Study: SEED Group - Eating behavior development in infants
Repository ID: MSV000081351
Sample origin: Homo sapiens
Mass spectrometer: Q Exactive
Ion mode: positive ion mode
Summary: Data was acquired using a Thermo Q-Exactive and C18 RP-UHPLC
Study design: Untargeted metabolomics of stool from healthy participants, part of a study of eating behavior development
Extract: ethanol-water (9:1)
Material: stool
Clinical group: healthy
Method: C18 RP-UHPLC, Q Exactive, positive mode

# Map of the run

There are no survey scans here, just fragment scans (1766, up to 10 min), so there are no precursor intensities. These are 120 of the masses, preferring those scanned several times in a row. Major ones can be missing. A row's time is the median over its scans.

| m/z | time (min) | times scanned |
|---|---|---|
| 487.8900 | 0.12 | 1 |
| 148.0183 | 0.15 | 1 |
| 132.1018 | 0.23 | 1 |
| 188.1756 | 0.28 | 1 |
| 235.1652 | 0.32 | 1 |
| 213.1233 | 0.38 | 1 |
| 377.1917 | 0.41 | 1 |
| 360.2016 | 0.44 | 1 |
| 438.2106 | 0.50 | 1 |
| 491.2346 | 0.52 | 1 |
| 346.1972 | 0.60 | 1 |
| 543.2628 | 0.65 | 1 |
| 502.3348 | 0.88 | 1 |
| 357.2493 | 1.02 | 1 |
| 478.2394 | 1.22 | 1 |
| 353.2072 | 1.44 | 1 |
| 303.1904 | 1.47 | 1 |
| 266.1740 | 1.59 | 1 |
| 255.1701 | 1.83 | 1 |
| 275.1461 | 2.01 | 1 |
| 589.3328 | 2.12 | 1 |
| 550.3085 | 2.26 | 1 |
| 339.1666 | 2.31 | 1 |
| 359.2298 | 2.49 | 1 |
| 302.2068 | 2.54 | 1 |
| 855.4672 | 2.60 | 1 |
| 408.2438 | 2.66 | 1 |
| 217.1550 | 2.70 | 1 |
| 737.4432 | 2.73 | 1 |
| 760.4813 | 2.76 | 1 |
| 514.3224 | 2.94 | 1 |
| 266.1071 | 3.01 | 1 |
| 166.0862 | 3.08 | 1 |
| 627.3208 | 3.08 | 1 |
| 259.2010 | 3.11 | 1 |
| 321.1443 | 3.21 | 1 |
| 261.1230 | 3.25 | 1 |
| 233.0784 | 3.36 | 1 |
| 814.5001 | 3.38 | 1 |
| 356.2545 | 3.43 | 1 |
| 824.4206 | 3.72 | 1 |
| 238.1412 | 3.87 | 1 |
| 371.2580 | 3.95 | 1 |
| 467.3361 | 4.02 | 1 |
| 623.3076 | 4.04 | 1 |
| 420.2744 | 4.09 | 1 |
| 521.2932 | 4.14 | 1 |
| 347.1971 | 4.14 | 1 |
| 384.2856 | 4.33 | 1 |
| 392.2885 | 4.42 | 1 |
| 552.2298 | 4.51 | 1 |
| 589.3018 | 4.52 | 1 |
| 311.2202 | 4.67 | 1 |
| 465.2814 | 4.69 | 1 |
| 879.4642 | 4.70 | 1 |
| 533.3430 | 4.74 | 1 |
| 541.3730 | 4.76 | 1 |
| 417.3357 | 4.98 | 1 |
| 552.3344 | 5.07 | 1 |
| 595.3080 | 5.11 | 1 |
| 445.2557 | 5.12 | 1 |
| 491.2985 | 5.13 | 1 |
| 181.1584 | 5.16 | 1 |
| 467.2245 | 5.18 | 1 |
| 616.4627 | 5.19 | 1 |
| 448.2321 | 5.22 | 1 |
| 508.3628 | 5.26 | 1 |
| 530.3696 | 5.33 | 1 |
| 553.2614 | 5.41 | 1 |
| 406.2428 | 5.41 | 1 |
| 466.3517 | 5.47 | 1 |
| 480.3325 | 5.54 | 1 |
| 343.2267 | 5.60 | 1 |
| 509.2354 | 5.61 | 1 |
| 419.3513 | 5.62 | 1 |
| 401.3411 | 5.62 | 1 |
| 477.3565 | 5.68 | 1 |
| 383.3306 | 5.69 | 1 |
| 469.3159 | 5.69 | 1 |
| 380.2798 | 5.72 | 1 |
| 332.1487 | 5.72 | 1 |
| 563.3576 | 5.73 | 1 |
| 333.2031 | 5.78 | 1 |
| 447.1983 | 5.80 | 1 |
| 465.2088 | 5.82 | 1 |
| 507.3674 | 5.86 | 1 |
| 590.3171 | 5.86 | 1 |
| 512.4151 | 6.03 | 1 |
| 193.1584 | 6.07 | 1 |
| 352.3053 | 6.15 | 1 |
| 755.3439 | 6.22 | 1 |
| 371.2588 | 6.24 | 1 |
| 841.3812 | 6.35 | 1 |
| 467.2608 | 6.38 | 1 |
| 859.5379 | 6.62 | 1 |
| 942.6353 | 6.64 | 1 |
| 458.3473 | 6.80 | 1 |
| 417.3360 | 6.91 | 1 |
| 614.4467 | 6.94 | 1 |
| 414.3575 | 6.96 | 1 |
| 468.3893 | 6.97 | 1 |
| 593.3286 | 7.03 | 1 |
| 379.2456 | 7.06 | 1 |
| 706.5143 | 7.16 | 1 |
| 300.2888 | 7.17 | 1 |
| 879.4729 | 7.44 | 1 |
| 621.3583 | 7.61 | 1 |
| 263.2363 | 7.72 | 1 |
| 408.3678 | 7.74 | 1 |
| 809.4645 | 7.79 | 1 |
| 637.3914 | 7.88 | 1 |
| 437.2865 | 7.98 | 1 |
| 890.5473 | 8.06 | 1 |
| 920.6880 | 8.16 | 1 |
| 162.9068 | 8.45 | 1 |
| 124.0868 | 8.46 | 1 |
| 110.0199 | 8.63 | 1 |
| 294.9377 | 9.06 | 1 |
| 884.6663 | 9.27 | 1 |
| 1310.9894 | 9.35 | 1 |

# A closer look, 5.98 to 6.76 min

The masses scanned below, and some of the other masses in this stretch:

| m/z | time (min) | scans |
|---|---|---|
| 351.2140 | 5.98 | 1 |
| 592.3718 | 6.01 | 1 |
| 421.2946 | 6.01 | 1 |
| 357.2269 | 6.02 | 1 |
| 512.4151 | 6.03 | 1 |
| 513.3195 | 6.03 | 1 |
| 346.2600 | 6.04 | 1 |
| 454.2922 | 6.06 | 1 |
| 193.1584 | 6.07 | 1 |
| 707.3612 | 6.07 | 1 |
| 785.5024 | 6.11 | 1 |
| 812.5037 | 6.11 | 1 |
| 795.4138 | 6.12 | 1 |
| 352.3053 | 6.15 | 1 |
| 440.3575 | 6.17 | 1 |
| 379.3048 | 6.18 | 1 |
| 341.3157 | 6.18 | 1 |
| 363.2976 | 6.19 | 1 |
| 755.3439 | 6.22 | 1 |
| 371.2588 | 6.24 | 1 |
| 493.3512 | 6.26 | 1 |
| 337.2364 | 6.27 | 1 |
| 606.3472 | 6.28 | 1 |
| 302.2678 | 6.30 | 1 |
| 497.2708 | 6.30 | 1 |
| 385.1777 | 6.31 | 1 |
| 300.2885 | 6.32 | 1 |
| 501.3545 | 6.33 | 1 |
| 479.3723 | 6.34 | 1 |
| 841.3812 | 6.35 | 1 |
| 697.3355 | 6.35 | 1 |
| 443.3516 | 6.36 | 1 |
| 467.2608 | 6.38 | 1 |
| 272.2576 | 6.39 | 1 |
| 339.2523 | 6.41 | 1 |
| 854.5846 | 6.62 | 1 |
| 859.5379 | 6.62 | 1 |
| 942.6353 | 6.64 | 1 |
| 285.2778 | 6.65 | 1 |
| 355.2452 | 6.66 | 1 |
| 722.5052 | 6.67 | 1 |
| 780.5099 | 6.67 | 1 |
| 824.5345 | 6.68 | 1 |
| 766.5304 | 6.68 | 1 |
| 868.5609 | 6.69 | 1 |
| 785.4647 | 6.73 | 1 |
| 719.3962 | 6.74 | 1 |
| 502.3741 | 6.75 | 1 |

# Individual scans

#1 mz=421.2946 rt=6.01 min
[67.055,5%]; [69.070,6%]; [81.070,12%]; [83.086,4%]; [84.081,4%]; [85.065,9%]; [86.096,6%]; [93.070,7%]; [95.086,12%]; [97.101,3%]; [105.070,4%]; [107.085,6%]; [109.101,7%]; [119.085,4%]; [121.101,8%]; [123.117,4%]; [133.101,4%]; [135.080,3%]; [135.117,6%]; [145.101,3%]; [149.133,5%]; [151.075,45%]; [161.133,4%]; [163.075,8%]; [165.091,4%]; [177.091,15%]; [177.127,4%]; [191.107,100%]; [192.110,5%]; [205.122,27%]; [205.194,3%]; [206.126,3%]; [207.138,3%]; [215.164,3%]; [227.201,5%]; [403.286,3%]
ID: The ion is C25H41O5+. Confidence 0.92.
Fragment ions: m/z 67.055 C5H7+; m/z 69.070 C5H9+; m/z 81.070 C6H9+; m/z 83.086 C6H11+; m/z 85.065 C5H9O+; m/z 93.070 C7H9+; m/z 95.086 C7H11+; m/z 107.085 C8H11+; m/z 109.101 C8H13+; m/z 121.101 C9H13+; m/z 123.117 C9H15+; m/z 135.117 C10H15+; m/z 149.133 C11H17+; m/z 151.075 C9H11O2+; m/z 163.075 C10H11O2+; m/z 165.091 C10H13O2+; m/z 177.091 C11H13O2+; m/z 191.107 C12H15O2+; m/z 205.122 C13H17O2+; m/z 227.201 C14H27O2+

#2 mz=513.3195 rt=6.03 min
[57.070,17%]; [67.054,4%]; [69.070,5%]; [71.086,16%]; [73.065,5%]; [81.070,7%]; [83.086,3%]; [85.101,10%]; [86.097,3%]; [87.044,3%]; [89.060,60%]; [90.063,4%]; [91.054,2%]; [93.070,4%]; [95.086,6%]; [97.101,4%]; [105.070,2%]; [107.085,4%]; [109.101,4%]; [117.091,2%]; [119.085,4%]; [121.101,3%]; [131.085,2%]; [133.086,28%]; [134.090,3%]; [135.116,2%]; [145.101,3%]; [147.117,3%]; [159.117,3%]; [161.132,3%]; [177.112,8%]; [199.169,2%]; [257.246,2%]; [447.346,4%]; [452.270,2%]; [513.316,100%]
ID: Best ion formula, uncertain: C29H46NaO6+. Another ion of the same compound would help confirm this. Confidence 0.76.
Fragment ions: m/z 57.070 C4H9+; m/z 67.054 C5H7+; m/z 69.070 C5H9+; m/z 71.086 C5H11+; m/z 73.065 C4H9O+; m/z 81.070 C6H9+; m/z 83.086 C6H11+; m/z 85.101 C6H13+; m/z 87.044 C4H7O2+; m/z 93.070 C7H9+; m/z 95.086 C7H11+; m/z 97.101 C7H13+; m/z 107.085 C8H11+; m/z 109.101 C8H13+; m/z 119.085 C9H11+; m/z 121.101 C9H13+; m/z 145.101 C11H13+; m/z 147.117 C11H15+; m/z 159.117 C12H15+; m/z 161.132 C12H17+; m/z 513.316 precursor

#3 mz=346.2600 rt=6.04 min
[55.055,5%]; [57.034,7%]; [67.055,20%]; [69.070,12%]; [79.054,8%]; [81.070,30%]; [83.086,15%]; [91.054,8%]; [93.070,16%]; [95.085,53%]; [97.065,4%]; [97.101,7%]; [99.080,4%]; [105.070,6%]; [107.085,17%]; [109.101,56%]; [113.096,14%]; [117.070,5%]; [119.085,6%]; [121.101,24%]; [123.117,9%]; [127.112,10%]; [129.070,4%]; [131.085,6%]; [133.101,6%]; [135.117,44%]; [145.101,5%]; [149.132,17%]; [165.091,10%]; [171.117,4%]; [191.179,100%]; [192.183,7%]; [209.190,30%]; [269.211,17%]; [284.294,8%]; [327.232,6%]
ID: Likely formula C18H32O5 ([M+NH4]+, ion C18H36NO5+). Confidence 0.94.
Fragment ions: m/z 55.055 C4H7+; m/z 57.034 C3H5O+; m/z 67.055 C5H7+; m/z 69.070 C5H9+; m/z 79.054 C6H7+; m/z 81.070 C6H9+; m/z 83.086 C6H11+; m/z 91.054 C7H7+; m/z 93.070 C7H9+; m/z 95.085 C7H11+; m/z 97.065 C6H9O+; m/z 97.101 C7H13+; m/z 99.080 C6H11O+; m/z 105.070 C8H9+; m/z 107.085 C8H11+; m/z 109.101 C8H13+; m/z 113.096 C7H13O+; m/z 117.070 C9H9+; m/z 119.085 C9H11+; m/z 121.101 C9H13+; m/z 123.117 C9H15+; m/z 127.112 C8H15O+; m/z 129.070 C10H9+; m/z 131.085 C10H11+; m/z 133.101 C10H13+; m/z 135.117 C10H15+; m/z 145.101 C11H13+; m/z 149.132 C11H17+; m/z 165.091 C10H13O2+; m/z 171.117 C13H15+; m/z 209.190 C14H25O+; m/z 269.211 C16H29O3+

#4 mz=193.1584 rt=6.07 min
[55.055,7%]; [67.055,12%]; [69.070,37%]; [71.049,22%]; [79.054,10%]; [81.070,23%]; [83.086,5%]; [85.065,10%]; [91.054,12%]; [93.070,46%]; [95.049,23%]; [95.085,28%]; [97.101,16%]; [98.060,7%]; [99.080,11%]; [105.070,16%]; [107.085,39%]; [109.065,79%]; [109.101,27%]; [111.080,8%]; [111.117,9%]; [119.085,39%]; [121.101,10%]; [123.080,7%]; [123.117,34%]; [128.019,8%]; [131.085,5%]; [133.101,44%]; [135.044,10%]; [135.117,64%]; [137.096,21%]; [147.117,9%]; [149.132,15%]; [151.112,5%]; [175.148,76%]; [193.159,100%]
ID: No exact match. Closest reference: 12-Hydroxy lauric acid, O=C(O)CCCCCCCCCCCO ([M+H-2H2O]+ 181.1587), shifted by +12.0000 (+C). That gives C13H21O+. The link is tentative.
Fragment ions: m/z 55.055 C4H7+; m/z 67.055 C5H7+; m/z 69.070 C5H9+; m/z 71.049 C4H7O+; m/z 79.054 C6H7+; m/z 81.070 C6H9+; m/z 83.086 C6H11+; m/z 85.065 C5H9O+; m/z 91.054 C7H7+; m/z 93.070 C7H9+; m/z 95.049 C6H7O+; m/z 95.085 C7H11+; m/z 97.101 C7H13+; m/z 99.080 C6H11O+; m/z 105.070 C8H9+; m/z 107.085 C8H11+; m/z 109.065 C7H9O+; m/z 109.101 C8H13+; m/z 111.080 C7H11O+; m/z 111.117 C8H15+; m/z 119.085 C9H11+; m/z 121.101 C9H13+; m/z 123.080 C8H11O+; m/z 123.117 C9H15+; m/z 133.101 C10H13+; m/z 135.117 C10H15+; m/z 137.096 C9H13O+; m/z 147.117 C11H15+; m/z 149.132 C11H17+; m/z 151.112 C10H15O+; m/z 175.148 C13H19+; m/z 193.159 precursor

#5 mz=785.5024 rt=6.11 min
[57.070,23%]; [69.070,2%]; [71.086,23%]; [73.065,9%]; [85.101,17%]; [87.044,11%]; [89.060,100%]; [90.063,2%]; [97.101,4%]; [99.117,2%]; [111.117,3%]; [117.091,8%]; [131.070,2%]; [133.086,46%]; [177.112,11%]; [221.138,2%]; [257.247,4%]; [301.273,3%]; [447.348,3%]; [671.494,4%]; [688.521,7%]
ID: Small ions: 133.086 C6H13O3+, 89.060 C4H9O2+, 87.044 C4H7O2+, 85.101 C6H13+, 73.065 C4H9O+, 71.086 C5H11+, 57.070 C4H9+. Possible markers: 133.086 (polyethylene glycol unit), 89.060 (polyethylene glycol unit).

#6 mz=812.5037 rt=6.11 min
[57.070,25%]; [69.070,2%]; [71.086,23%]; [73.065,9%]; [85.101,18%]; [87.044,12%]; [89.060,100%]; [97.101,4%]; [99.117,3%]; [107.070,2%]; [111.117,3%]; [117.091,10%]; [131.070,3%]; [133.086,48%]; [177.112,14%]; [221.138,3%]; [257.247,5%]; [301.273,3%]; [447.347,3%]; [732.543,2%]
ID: Tentatively CCCCCCCCCCCCOCCOCCOCCOCCOCCOCCOCCOCCOCCOCCOCCOCCOS(=O)(=O)O or a related isomer (C36H74O16S, [M+NH4]+). Confidence 0.53.
Fragment ions: m/z 57.070 C4H9+; m/z 71.086 C5H11+; m/z 73.065 C4H9O+; m/z 85.101 C6H13+; m/z 87.044 C4H7O2+; m/z 89.060 C4H9O2+; m/z 117.091 C6H13O2+; m/z 133.086 C6H13O3+; m/z 177.112 C8H17O4+; m/z 257.247 C16H33O2+

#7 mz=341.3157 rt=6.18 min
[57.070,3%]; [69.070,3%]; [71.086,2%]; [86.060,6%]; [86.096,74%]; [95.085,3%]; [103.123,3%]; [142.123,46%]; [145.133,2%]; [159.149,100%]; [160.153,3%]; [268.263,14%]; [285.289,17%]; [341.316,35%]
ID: Likely formula C20H40N2O2 ([M+H]+, ion C20H41N2O2+). Confidence 0.97. Class: Carboximidic acids and derivatives.
Possible structures for C20H40N2O2 [M+H]+ (probability): CCCCCCCCCCCC(=O)NCCCCCNC(=O)CC (in silico), p=0.13; none of these, p=0.87
Fragment ions: m/z 86.060 C4H8NO+; m/z 86.096 C5H12N+; m/z 142.123 C8H16NO+; m/z 159.149 C8H19N2O+; m/z 268.263 C17H34NO+; m/z 285.289 C17H37N2O+; m/z 341.316 precursor

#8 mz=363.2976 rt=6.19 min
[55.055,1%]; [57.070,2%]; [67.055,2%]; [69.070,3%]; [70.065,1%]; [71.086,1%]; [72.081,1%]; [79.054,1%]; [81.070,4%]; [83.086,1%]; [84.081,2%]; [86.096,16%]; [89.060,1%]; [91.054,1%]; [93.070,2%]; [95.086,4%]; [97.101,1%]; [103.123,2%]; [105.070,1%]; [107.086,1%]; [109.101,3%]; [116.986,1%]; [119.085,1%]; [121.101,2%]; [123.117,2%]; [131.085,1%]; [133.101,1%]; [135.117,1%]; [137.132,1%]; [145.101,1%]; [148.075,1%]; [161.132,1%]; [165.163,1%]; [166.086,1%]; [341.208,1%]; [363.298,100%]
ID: Elutes with scan 7, and together they fit one molecule, C20H40N2O2, as [M+H]+ there and [M+Na]+ here. That would make the ion C20H40N2NaO2+.
Fragment ions: m/z 55.055 C4H7+; m/z 57.070 C4H9+; m/z 67.055 C5H7+; m/z 69.070 C5H9+; m/z 70.065 C4H8N+; m/z 71.086 C5H11+; m/z 72.081 C4H10N+; m/z 79.054 C6H7+; m/z 81.070 C6H9+; m/z 83.086 C6H11+; m/z 84.081 C5H10N+; m/z 86.096 C5H12N+; m/z 91.054 C7H7+; m/z 93.070 C7H9+; m/z 95.086 C7H11+; m/z 97.101 C7H13+; m/z 103.123 C5H15N2+; m/z 105.070 C8H9+; m/z 107.086 C8H11+; m/z 109.101 C8H13+; m/z 119.085 C9H11+; m/z 121.101 C9H13+; m/z 123.117 C9H15+; m/z 131.085 C10H11+; m/z 133.101 C10H13+; m/z 135.117 C10H15+; m/z 137.132 C10H17+; m/z 145.101 C11H13+; m/z 161.132 C12H17+; m/z 165.163 C12H21+; m/z 363.298 precursor

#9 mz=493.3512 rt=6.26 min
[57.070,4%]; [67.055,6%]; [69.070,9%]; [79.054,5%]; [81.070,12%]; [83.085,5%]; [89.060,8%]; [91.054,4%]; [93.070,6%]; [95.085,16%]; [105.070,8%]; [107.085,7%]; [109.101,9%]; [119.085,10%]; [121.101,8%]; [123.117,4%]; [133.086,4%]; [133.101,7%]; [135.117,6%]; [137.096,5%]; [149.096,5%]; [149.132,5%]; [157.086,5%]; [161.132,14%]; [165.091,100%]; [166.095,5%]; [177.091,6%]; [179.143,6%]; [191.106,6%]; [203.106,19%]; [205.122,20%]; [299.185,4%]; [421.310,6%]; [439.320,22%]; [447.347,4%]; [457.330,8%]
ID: The ion is C29H49O6+. Confidence 0.98. Class: Prenol lipids.
Fragment ions: m/z 67.055 C5H7+; m/z 69.070 C5H9+; m/z 79.054 C6H7+; m/z 81.070 C6H9+; m/z 83.085 C6H11+; m/z 91.054 C7H7+; m/z 93.070 C7H9+; m/z 95.085 C7H11+; m/z 105.070 C8H9+; m/z 107.085 C8H11+; m/z 109.101 C8H13+; m/z 119.085 C9H11+; m/z 121.101 C9H13+; m/z 123.117 C9H15+; m/z 133.101 C10H13+; m/z 135.117 C10H15+; m/z 137.096 C9H13O+; m/z 149.096 C10H13O+; m/z 149.132 C11H17+; m/z 157.086 C8H13O3+; m/z 161.132 C12H17+; m/z 165.091 C10H13O2+; m/z 177.091 C11H13O2+; m/z 179.143 C12H19O+; m/z 191.106 C12H15O2+; m/z 203.106 C13H15O2+; m/z 205.122 C13H17O2+; m/z 299.185 C16H27O5+; m/z 421.310 C29H41O2+; m/z 439.320 C29H43O3+; m/z 447.347 C28H47O4+; m/z 457.330 C29H45O4+

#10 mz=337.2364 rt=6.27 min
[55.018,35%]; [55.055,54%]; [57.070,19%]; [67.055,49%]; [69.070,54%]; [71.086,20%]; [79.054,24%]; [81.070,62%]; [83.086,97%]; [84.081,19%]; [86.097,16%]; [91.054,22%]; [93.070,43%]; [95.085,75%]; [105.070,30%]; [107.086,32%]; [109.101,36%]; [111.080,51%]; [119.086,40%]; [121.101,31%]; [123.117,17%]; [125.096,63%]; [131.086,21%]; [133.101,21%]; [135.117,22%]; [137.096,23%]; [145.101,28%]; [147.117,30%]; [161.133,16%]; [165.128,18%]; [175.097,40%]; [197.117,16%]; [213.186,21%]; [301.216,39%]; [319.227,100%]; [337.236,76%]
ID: The ion is best explained as C20H33O4+.
Fragment ions: m/z 55.018 C3H3O+; m/z 55.055 C4H7+; m/z 57.070 C4H9+; m/z 67.055 C5H7+; m/z 69.070 C5H9+; m/z 71.086 C5H11+; m/z 79.054 C6H7+; m/z 81.070 C6H9+; m/z 83.086 C6H11+; m/z 91.054 C7H7+; m/z 93.070 C7H9+; m/z 95.085 C7H11+; m/z 105.070 C8H9+; m/z 107.086 C8H11+; m/z 109.101 C8H13+; m/z 111.080 C7H11O+; m/z 119.086 C9H11+; m/z 121.101 C9H13+; m/z 123.117 C9H15+; m/z 125.096 C8H13O+; m/z 131.086 C10H11+; m/z 133.101 C10H13+; m/z 135.117 C10H15+; m/z 137.096 C9H13O+; m/z 145.101 C11H13+; m/z 147.117 C11H15+; m/z 161.133 C12H17+; m/z 165.128 C11H17O+; m/z 175.097 C8H15O4+; m/z 197.117 C11H17O3+; m/z 213.186 C13H25O2+; m/z 301.216 C20H29O2+; m/z 319.227 C20H31O3+; m/z 337.236 precursor

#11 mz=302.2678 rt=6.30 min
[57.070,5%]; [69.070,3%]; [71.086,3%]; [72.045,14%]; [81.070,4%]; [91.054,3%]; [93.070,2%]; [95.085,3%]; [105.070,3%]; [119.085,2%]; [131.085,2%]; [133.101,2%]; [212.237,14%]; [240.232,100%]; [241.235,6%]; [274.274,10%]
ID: Likely formula C17H35NO3 ([M+H]+, ion C17H36NO3+). Confidence 0.90.
Fragment ions: m/z 57.070 C4H9+; m/z 72.045 C3H6NO+; m/z 81.070 C6H9+; m/z 212.237 C14H30N+; m/z 240.232 C15H30NO+; m/z 274.274 C16H36NO2+

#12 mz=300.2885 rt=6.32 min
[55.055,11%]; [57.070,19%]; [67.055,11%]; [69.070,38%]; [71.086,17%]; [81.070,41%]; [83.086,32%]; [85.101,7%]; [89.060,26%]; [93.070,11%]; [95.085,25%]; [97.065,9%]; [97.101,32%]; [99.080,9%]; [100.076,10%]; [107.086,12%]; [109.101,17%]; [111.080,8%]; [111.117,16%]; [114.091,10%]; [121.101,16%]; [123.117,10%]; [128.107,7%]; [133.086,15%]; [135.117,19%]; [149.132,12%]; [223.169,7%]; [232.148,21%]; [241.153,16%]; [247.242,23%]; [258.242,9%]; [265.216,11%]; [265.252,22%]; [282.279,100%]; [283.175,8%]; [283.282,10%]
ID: The ion is C18H38NO2+. Confidence 1.00. Class: Fatty Acyls.
Fragment ions: m/z 55.055 C4H7+; m/z 57.070 C4H9+; m/z 67.055 C5H7+; m/z 69.070 C5H9+; m/z 71.086 C5H11+; m/z 81.070 C6H9+; m/z 83.086 C6H11+; m/z 85.101 C6H13+; m/z 93.070 C7H9+; m/z 95.085 C7H11+; m/z 97.065 C6H9O+; m/z 97.101 C7H13+; m/z 99.080 C6H11O+; m/z 100.076 C5H10NO+; m/z 107.086 C8H11+; m/z 109.101 C8H13+; m/z 111.080 C7H11O+; m/z 111.117 C8H15+; m/z 114.091 C6H12NO+; m/z 121.101 C9H13+; m/z 123.117 C9H15+; m/z 128.107 C7H14NO+; m/z 135.117 C10H15+; m/z 149.132 C11H17+; m/z 247.242 C18H31+; m/z 258.242 C15H32NO2+; m/z 265.252 C18H33O+; m/z 282.279 C18H36NO+

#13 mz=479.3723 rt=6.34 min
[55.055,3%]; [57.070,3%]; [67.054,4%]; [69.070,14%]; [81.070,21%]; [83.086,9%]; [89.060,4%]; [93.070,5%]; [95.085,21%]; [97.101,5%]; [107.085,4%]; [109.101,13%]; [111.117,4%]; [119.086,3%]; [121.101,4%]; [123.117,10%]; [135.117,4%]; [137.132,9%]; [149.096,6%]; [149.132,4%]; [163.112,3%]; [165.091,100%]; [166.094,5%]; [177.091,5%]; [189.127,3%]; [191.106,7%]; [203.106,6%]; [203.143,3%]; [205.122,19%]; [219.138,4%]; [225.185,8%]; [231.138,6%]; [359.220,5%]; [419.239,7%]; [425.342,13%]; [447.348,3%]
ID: Tentatively Cc1c(C)c2c(c(C)c1O)CCC(C)(CCCC(C)CCCC(C)(O)CCC(O)C(C)(C)O)O2 or a related isomer (C29H50O5, [M+H]+). Confidence 0.51.
Possible structures for C29H50O5 [M+H]+ (probability): Cc1c(C)c2c(c(C)c1O)CCC(C)(CCCC(C)CCCC(C)(O)CCC(O)C(C)(C)O)O2, p=0.09; CCC(O)C(O)CCC(C)(O)CCCC(C)CCCC1(C)CCc2c(C)c(O)c(C)c(C)c2O1, p=0.06; Cc1c(C)c2c(c(C)c1O)CCC(C)(CCCC(CO)CCCC(CO)CCCC(C)CO)O2, p=0.04; none of these, p=0.81
Fragment ions: m/z 69.070 C5H9+; m/z 81.070 C6H9+; m/z 83.086 C6H11+; m/z 93.070 C7H9+; m/z 95.085 C7H11+; m/z 97.101 C7H13+; m/z 109.101 C8H13+; m/z 111.117 C8H15+; m/z 123.117 C9H15+; m/z 135.117 C10H15+; m/z 137.132 C10H17+; m/z 149.096 C10H13O+; m/z 149.132 C11H17+; m/z 165.091 C10H13O2+; m/z 177.091 C11H13O2+; m/z 191.106 C12H15O2+; m/z 203.106 C13H15O2+; m/z 205.122 C13H17O2+; m/z 225.185 C14H25O2+; m/z 231.138 C15H19O2+; m/z 425.342 C29H45O2+

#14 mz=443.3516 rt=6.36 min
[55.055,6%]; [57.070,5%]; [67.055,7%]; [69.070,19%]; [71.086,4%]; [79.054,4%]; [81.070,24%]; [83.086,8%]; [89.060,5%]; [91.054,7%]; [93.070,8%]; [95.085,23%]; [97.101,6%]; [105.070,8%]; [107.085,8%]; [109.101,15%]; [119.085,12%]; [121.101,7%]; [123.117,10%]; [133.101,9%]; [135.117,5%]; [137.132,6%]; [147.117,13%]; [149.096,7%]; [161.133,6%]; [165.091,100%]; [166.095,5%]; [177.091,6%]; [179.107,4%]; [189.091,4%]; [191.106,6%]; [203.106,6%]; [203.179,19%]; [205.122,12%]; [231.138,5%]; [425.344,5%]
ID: Elutes with scan 13, and the two masses fit one molecule, C29H50O5, as [M+H]+ there and [M+H-2H2O]+ here. So this ion is probably C29H47O3+.
Fragment ions: m/z 55.055 C4H7+; m/z 57.070 C4H9+; m/z 67.055 C5H7+; m/z 69.070 C5H9+; m/z 71.086 C5H11+; m/z 79.054 C6H7+; m/z 81.070 C6H9+; m/z 83.086 C6H11+; m/z 91.054 C7H7+; m/z 93.070 C7H9+; m/z 95.085 C7H11+; m/z 97.101 C7H13+; m/z 105.070 C8H9+; m/z 107.085 C8H11+; m/z 109.101 C8H13+; m/z 119.085 C9H11+; m/z 121.101 C9H13+; m/z 123.117 C9H15+; m/z 133.101 C10H13+; m/z 135.117 C10H15+; m/z 147.117 C11H15+; m/z 161.133 C12H17+; m/z 165.091 C10H13O2+; m/z 177.091 C11H13O2+; m/z 179.107 C11H15O2+; m/z 189.091 C12H13O2+; m/z 191.106 C12H15O2+; m/z 203.106 C13H15O2+; m/z 205.122 C13H17O2+; m/z 231.138 C15H19O2+

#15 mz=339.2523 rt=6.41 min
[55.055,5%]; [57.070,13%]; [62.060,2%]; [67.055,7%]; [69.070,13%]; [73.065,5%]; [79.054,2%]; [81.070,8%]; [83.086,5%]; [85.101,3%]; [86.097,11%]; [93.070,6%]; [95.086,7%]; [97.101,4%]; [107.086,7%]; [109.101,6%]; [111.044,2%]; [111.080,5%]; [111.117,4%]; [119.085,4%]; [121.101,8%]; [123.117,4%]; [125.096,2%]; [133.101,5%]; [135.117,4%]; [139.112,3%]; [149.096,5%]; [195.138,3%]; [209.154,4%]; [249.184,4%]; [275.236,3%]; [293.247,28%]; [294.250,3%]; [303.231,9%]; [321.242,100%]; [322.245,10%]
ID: Mass differences fit H2O to 321.242, CH2O2 to 293.247. Small ions: 121.101 C9H13+, 109.101 C8H13+, 107.086 C8H11+, 95.086 C7H11+, 93.070 C7H9+, 86.097 C5H12N+, 83.086 C6H11+, 81.070 C6H9+, 73.065 C4H9O+, 69.070 C5H9+, 67.055 C5H7+, 57.070 C4H9+.

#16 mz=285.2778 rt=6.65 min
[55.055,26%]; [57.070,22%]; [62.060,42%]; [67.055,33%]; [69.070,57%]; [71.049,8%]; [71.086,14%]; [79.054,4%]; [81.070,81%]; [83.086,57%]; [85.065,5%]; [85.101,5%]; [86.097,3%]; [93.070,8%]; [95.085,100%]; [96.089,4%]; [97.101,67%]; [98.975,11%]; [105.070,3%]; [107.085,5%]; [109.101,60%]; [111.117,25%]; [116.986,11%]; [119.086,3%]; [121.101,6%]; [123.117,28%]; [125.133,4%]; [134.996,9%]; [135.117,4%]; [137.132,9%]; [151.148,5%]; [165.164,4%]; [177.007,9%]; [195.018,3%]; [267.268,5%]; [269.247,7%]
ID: The ion is C18H37O2+. Confidence 1.00. Class: Fatty Acyls.
Fragment ions: m/z 55.055 C4H7+; m/z 57.070 C4H9+; m/z 67.055 C5H7+; m/z 69.070 C5H9+; m/z 71.049 C4H7O+; m/z 71.086 C5H11+; m/z 79.054 C6H7+; m/z 81.070 C6H9+; m/z 83.086 C6H11+; m/z 85.065 C5H9O+; m/z 85.101 C6H13+; m/z 93.070 C7H9+; m/z 95.085 C7H11+; m/z 97.101 C7H13+; m/z 107.085 C8H11+; m/z 109.101 C8H13+; m/z 111.117 C8H15+; m/z 121.101 C9H13+; m/z 123.117 C9H15+; m/z 137.132 C10H17+; m/z 151.148 C11H19+; m/z 267.268 C18H35O+; m/z 269.247 C17H33O2+

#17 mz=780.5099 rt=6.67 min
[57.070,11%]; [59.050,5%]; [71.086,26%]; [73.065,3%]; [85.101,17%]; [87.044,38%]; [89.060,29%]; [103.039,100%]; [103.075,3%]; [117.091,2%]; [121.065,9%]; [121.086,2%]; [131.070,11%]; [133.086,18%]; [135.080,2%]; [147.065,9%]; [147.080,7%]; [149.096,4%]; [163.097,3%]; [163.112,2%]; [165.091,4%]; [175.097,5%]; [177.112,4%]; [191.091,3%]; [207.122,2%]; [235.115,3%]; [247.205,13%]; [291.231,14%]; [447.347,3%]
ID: Likely formula C39H70O14 ([M+NH4]+, ion C39H74NO14+). Confidence 0.99. Class: Phenol ethers.
Possible structures for C39H70O14 [M+NH4]+ (probability): CCCCCCCCCc1ccc(OCCOCCOCCOCCOCCOCCOCCOCCOCCOCCOCCOCC(=O)O)cc1, p=0.43; CCC(C)CCC(CC)c1ccc(OCCOCCOCCOCCOCCOCCOCCOCCOCCOCCOCCOCC(=O)O)cc1, p=0.06; none of these, p=0.51
Fragment ions: m/z 57.070 C4H9+; m/z 59.050 C3H7O+; m/z 71.086 C5H11+; m/z 85.101 C6H13+; m/z 87.044 C4H7O2+; m/z 89.060 C4H9O2+; m/z 103.039 C4H7O3+; m/z 121.065 C8H9O+; m/z 131.070 C6H11O3+; m/z 133.086 C6H13O3+; m/z 147.065 C6H11O4+; m/z 147.080 C10H11O+; m/z 165.091 C10H13O2+; m/z 175.097 C8H15O4+; m/z 247.205 C17H27O+; m/z 291.231 C19H31O2+

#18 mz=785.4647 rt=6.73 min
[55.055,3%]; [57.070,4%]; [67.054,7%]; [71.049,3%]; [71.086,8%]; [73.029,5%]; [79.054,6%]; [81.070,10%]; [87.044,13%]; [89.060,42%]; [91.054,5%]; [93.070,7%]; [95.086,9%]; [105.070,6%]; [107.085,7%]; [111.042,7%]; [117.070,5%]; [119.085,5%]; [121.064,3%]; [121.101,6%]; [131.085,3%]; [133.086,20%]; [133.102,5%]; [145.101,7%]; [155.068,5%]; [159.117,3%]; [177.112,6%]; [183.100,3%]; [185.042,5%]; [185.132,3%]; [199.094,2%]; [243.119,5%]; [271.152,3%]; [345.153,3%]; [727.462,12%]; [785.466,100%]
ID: Elutes with scan 17, and the two masses fit one molecule, C39H70O14, as [M+NH4]+ there and [M+Na]+ here. Tentatively CCCCCCCCCc1ccc(OCCOCCOCCOCCOCCOCCOCCOCCOCCOCCOCCOCC(=O)O)cc1 or a related isomer (C39H70O14, [M+Na]+). Another ion of the same compound would help confirm this. Confidence 0.52.
Fragment ions: m/z 55.055 C4H7+; m/z 57.070 C4H9+; m/z 67.054 C5H7+; m/z 71.049 C4H7O+; m/z 71.086 C5H11+; m/z 73.029 C3H5O2+; m/z 79.054 C6H7+; m/z 81.070 C6H9+; m/z 87.044 C4H7O2+; m/z 89.060 C4H9O2+; m/z 91.054 C7H7+; m/z 93.070 C7H9+; m/z 95.086 C7H11+; m/z 105.070 C8H9+; m/z 107.085 C8H11+; m/z 111.042 C4H8NaO2+; m/z 117.070 C9H9+; m/z 119.085 C9H11+; m/z 121.064 C8H9O+; m/z 121.101 C9H13+; m/z 131.085 C10H11+; m/z 133.086 C6H13O3+; m/z 133.102 C10H13+; m/z 145.101 C11H13+; m/z 155.068 C6H12NaO3+; m/z 159.117 C12H15+; m/z 177.112 C8H17O4+; m/z 185.042 C6H10NaO5+; m/z 185.132 C14H17+; m/z 199.094 C8H16NaO4+; m/z 243.119 C10H20NaO5+; m/z 271.152 C12H24NaO5+; m/z 785.466 precursor

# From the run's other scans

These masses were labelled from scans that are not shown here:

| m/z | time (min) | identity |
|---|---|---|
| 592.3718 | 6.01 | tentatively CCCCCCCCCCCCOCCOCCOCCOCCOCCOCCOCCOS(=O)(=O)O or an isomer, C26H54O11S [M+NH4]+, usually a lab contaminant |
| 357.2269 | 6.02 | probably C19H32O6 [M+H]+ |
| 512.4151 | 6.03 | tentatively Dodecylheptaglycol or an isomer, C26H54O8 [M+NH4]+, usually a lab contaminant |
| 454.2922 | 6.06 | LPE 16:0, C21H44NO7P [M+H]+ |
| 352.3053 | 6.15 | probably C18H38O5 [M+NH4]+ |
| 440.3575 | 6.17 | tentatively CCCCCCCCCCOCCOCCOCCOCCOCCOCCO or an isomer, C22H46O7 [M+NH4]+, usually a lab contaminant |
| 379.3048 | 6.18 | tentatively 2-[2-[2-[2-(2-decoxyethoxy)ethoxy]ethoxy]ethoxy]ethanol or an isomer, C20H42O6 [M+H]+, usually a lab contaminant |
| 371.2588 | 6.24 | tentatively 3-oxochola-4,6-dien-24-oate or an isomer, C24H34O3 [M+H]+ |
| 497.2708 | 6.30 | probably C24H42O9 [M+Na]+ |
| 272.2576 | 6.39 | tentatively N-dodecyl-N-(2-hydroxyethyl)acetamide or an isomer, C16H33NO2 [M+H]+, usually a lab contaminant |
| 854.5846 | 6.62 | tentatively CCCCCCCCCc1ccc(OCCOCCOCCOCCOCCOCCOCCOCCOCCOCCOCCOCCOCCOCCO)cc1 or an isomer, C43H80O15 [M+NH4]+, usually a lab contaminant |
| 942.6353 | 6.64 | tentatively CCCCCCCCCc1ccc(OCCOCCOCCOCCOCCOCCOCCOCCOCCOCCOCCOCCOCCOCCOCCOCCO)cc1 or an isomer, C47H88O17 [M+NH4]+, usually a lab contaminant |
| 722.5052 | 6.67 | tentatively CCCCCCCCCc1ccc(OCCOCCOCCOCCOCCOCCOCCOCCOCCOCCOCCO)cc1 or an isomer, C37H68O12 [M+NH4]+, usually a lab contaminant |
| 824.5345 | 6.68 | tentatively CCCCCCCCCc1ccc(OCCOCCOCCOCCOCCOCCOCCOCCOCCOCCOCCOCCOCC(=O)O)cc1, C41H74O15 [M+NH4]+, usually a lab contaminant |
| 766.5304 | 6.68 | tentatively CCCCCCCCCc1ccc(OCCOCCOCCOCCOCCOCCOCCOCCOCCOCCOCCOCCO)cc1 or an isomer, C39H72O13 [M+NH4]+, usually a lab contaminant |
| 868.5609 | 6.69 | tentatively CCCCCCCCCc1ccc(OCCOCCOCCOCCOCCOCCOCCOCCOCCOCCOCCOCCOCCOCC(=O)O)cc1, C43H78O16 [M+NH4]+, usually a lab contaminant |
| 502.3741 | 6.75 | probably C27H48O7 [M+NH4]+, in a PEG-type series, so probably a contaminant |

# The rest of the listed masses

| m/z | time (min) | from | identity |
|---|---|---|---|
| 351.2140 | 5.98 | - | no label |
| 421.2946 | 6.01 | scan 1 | C25H41O5+ |
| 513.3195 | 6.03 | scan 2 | tentatively C29H46NaO6+ |
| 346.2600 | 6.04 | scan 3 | probably C18H32O5 [M+NH4]+ |
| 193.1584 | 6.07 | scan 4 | C13H21O+ |
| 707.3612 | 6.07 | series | probably an ethoxylated polymer, one of a series 44.026 Da apart in neutral mass |
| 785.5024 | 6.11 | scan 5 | no label |
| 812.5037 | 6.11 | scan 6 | tentatively CCCCCCCCCCCCOCCOCCOCCOCCOCCOCCOCCOCCOCCOCCOCCOCCOS(=O)(=O)O or an isomer, C36H74O16S [M+NH4]+, usually a lab contaminant |
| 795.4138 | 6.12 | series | probably an ethoxylated polymer, one of a series 44.026 Da apart in neutral mass |
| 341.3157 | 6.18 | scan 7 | probably C20H40N2O2 [M+H]+ |
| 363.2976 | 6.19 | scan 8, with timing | probably [M+Na]+ of the molecule that gives 341.3157 (C20H40N2O2) |
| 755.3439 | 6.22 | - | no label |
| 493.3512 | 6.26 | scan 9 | C29H49O6+ |
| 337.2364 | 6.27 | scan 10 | C20H33O4+ |
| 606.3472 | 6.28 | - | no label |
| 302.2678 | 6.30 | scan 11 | probably C17H35NO3 [M+H]+ |
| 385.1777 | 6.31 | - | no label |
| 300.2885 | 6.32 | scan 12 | C18H38NO2+ |
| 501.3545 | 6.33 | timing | probably [M+Na]+ of the molecule that gives 479.3723 (C29H50O5) |
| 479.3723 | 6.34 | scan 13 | tentatively Cc1c(C)c2c(c(C)c1O)CCC(C)(CCCC(C)CCCC(C)(O)CCC(O)C(C)(C)O)O2 or an isomer, C29H50O5 [M+H]+ |
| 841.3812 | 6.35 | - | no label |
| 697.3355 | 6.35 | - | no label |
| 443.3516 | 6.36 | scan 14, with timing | probably [M+H-2H2O]+ of the molecule that gives 479.3723 (C29H50O5) |
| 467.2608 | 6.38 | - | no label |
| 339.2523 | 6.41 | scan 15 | no label |
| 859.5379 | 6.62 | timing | probably [M+Na]+ of the molecule that gives 854.5846 (C43H80O15), usually a lab contaminant |
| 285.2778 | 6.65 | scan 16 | C18H37O2+ |
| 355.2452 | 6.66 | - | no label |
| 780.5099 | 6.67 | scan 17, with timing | probably [M+NH4]+ of the molecule that gives 785.4647 (C39H70O14), usually a lab contaminant |
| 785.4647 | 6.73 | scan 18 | tentatively CCCCCCCCCc1ccc(OCCOCCOCCOCCOCCOCCOCCOCCOCCOCCOCCOCC(=O)O)cc1 or an isomer, C39H70O14 [M+Na]+, usually a lab contaminant |
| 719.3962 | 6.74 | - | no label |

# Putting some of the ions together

- At 6.18 min, 2 masses probably come from one molecule, C20H40N2O2: 341.3157 [M+H]+ and 363.2976 [M+Na]+.
- At 6.34 min, 3 masses probably come from one molecule, tentatively Cc1c(C)c2c(c(C)c1O)CCC(C)(CCCC(C)CCCC(C)(O)CCC(O)C(C)(C)O)O2 or an isomer (C29H50O5): 479.3723 [M+H]+, 501.3545 [M+Na]+ and 443.3516 [M+H-2H2O]+.
- At 6.62 min, 2 masses probably come from one molecule, tentatively CCCCCCCCCc1ccc(OCCOCCOCCOCCOCCOCCOCCOCCOCCOCCOCCOCCOCCOCCO)cc1 or an isomer (C43H80O15), usually a lab contaminant: 854.5846 [M+NH4]+ and 859.5379 [M+Na]+.
- At 6.73 min, 2 masses probably come from one molecule, tentatively CCCCCCCCCc1ccc(OCCOCCOCCOCCOCCOCCOCCOCCOCCOCCOCCOCC(=O)O)cc1 or an isomer (C39H70O14), usually a lab contaminant: 785.4647 [M+Na]+ and 780.5099 [M+NH4]+.